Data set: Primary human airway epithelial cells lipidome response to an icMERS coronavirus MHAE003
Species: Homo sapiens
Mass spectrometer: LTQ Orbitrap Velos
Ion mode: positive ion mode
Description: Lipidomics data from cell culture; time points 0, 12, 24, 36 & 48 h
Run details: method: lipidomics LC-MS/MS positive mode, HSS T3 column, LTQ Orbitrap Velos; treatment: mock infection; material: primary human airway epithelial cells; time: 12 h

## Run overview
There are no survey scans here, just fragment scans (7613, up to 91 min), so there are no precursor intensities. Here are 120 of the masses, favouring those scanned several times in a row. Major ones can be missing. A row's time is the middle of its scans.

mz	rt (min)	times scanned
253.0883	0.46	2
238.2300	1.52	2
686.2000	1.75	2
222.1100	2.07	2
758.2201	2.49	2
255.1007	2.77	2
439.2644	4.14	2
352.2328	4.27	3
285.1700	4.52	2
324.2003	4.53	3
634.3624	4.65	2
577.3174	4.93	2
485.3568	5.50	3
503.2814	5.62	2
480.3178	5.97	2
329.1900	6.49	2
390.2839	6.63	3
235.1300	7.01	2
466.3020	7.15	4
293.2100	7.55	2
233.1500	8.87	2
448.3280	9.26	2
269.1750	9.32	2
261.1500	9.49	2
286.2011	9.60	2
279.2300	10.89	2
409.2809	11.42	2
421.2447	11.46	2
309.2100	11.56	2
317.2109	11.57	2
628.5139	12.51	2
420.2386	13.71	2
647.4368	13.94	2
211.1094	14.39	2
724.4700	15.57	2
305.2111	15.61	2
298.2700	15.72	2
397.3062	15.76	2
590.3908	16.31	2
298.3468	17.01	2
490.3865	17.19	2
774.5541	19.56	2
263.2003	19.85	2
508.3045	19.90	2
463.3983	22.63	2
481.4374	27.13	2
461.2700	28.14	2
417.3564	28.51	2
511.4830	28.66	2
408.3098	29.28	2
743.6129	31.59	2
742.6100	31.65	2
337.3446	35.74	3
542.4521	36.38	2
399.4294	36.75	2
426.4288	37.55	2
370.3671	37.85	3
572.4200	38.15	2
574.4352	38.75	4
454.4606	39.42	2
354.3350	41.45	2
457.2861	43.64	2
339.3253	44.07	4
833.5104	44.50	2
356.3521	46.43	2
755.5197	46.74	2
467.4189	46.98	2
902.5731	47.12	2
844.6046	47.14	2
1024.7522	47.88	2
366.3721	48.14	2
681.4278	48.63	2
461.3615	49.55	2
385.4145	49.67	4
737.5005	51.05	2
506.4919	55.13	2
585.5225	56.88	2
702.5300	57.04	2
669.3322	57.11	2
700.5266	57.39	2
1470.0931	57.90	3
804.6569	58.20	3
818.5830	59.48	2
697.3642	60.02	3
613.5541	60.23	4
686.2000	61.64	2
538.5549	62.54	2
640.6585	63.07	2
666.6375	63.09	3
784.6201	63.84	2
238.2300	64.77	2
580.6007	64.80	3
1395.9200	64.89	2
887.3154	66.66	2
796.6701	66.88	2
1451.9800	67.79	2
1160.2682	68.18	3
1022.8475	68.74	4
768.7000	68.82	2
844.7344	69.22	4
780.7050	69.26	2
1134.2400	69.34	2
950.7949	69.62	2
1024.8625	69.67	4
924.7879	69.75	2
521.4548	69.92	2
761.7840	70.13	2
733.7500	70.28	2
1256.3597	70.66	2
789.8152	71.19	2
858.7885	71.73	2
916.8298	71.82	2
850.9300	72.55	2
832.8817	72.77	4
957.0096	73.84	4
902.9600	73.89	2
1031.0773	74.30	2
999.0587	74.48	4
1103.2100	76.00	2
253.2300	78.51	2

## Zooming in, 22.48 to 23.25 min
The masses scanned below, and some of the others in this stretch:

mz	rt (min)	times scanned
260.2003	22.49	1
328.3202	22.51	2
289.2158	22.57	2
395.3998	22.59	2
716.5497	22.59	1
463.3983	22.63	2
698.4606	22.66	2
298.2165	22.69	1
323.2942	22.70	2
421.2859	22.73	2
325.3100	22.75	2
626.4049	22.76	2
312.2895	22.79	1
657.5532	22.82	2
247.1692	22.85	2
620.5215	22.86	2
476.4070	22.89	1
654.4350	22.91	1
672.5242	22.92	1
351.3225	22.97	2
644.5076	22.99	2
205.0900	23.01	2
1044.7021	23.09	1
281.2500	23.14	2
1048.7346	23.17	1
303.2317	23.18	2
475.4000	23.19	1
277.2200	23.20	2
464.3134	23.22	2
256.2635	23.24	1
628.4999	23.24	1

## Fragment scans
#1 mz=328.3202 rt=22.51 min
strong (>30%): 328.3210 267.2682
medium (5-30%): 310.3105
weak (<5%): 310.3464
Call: A weak lead: NAE 18:0, C20H41NO2, [M+H]+.
Peak formulas, by exact mass:
  267.2682: C18H35O+ (C2H7NO lost)
  310.3105: C20H40NO+ (H2O lost)
  328.3210: precursor

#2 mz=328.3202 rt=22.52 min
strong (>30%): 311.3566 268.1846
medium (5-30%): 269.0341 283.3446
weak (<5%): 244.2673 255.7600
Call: The ion is C20H42NO2+.

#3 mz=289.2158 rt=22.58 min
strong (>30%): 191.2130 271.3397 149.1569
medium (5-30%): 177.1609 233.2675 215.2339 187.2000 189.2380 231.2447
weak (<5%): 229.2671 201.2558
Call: The ion is C19H29O2+. This scan alone may not settle the call. Some main peaks are unassigned, so the spectrum may be mixed.

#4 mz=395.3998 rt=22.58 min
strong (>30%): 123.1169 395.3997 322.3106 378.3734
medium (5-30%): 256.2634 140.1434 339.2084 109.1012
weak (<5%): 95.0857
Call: Tentatively N-(2,2,6,6-tetramethylpiperidin-4-yl)hexadecanamide, CCCCCCCCCCCCCCCC(=O)NC1CC(C)(C)NC(C)(C)C1 or a related isomer (C25H50N2O, [M+H]+). Class: Fatty Acyls.
Peak formulas, by exact mass:
  95.0857: C7H11+
  109.1012: C8H13+
  123.1169: C9H15+
  140.1434: C9H18N+
  256.2634: C16H34NO+ (C9H17N lost)
  322.3106: C21H40NO+ (C4H11N lost)
  378.3734: C25H48NO+ (NH3 lost)
  395.3997: precursor

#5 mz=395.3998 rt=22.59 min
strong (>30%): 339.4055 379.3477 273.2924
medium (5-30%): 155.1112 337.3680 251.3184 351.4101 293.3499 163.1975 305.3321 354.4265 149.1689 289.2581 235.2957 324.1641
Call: The ion is C25H51N2O+. This scan alone may not settle the call. Some main peaks are unassigned, so the spectrum may be mixed.

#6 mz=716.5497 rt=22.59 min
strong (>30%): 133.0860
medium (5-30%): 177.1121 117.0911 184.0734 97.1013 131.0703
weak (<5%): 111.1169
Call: Tentatively CCCCCCCCCCCCCCOCCOCCOCCOCCOCCOCCOCCOCCOCCOCCOCCO or a related isomer (C36H74O12, [M+NH4]+). Class: Organooxygen compounds.
Peak formulas, by exact mass:
  97.1013: C7H13+
  111.1169: C8H15+
  117.0911: C6H13O2+
  131.0703: C6H11O3+
  133.0860: C6H13O3+
  177.1121: C8H17O4+

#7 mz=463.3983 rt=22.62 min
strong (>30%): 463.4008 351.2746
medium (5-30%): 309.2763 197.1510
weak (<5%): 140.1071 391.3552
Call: Tentative formulas, best first: C27H51N4O2+ 0.26. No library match.

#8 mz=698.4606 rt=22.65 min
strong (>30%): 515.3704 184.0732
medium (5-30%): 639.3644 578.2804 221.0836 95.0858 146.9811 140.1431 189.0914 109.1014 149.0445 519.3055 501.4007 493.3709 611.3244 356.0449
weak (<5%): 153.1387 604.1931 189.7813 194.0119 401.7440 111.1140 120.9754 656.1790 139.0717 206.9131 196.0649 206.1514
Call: Small ions: 140.1431 C9H18N+, 109.1014 C8H13+, 95.0858 C7H11+. No formula scored well. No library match.

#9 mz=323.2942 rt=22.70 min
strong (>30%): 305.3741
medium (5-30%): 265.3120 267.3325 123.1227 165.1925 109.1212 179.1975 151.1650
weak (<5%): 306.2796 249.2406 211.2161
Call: Tentative composition C21H39O2+. This scan alone may not settle the call. Some main peaks are unassigned, so the spectrum may be mixed.

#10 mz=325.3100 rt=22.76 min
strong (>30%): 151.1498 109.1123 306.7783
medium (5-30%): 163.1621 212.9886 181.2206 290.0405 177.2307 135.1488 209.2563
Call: Tentative composition C21H41O2+. Some main peaks are unassigned, so the spectrum may be mixed.

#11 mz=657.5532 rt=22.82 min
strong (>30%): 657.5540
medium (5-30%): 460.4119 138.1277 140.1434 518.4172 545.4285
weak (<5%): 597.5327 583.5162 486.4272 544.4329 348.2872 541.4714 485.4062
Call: Likely inorganic or metal-containing ion. This scan alone may not settle the call.

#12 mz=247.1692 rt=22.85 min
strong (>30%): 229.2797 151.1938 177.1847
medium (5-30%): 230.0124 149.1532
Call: The ion is C16H23O2+. This scan alone may not settle the call. Some main peaks are unassigned, so the spectrum may be mixed.

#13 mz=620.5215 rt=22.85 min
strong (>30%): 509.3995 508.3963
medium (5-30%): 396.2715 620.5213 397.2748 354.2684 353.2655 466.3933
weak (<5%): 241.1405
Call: Likely inorganic or metal-containing ion. This scan alone may not settle the call.

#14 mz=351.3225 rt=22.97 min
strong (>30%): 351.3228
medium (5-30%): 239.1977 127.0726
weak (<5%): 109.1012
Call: Ion C19H39N6+, likely [M+H]+ of C19H38N6; structure open.
Candidates for C19H38N6 [M+H]+, with the chance of each:
  CC(C)(C)CC(C)(C)Nc1nc(N)nc(NC(C)(C)CC(C)(C)C)n1 (in silico), p=0.18
  not listed, p=0.82
Peak formulas, by exact mass:
  109.1012: C8H13+
  239.1977: C11H23N6+ (C8H16 lost)
  351.3228: precursor

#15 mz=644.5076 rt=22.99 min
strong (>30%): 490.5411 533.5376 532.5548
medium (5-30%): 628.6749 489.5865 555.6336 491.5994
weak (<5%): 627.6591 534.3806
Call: Likely inorganic or metal-containing ion. This scan alone may not settle the call.

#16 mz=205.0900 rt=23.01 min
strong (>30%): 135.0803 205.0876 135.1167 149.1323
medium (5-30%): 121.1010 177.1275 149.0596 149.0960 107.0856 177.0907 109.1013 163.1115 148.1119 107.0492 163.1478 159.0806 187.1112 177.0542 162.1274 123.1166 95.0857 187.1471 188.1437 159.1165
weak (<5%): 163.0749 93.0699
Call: Small ions: 159.1165 C12H15+, 123.1166 C9H15+, 109.1013 C8H13+, 95.0857 C7H11+. No formula scored well. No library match.

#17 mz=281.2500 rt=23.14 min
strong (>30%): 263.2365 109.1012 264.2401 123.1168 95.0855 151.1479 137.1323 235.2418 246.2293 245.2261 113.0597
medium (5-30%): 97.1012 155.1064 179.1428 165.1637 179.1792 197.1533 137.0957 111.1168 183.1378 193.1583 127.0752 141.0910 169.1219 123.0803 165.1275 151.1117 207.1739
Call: No formula scored well. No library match.

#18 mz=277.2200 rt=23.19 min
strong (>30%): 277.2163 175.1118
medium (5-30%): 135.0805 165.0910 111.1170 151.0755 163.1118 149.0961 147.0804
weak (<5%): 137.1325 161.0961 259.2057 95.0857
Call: No formula scored well. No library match.

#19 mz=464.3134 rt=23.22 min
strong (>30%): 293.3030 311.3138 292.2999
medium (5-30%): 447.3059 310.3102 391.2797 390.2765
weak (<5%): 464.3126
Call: The ion is C23H47NO6P+.

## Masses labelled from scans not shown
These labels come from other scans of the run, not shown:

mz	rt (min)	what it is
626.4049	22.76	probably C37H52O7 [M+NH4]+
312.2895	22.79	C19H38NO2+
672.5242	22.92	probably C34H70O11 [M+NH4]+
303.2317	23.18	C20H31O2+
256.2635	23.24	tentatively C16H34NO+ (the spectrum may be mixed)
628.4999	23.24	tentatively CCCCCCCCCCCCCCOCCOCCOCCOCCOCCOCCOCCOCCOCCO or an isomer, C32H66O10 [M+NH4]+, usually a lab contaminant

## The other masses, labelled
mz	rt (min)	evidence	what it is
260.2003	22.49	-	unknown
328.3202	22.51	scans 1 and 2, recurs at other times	tentatively NAE 18:0, C20H41NO2 [M+H]+ (perhaps background, or a peak's tail)
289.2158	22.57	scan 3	probably C19H29O2+ (the spectrum may be mixed)
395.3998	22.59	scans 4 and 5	tentatively N-(2,2,6,6-tetramethylpiperidin-4-yl)hexadecanamide or an isomer, C25H50N2O [M+H]+, usually a lab contaminant
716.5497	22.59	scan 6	tentatively CCCCCCCCCCCCCCOCCOCCOCCOCCOCCOCCOCCOCCOCCOCCOCCO or an isomer, C36H74O12 [M+NH4]+, usually a lab contaminant
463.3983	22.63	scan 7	unknown
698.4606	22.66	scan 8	unknown
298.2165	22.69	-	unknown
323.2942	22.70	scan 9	tentatively C21H39O2+ (the spectrum may be mixed)
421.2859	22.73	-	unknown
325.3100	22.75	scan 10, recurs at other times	tentatively C21H41O2+ (the spectrum may be mixed) (perhaps background, or a peak's tail)
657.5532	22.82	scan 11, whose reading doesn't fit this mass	unknown
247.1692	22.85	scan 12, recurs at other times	probably C16H23O2+ (the spectrum may be mixed) (perhaps background, or a peak's tail)
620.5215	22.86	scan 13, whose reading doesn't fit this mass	unknown
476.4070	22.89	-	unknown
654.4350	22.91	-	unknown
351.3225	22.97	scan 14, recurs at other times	probably C19H38N6 [M+H]+ (perhaps background, or a peak's tail)
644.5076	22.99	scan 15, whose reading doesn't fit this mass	unknown
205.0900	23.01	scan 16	unknown
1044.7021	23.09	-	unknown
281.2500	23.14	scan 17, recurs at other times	unknown (perhaps background, or a peak's tail)
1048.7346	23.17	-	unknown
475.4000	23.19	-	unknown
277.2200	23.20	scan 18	unknown
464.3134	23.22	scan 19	probably C23H47NO6P+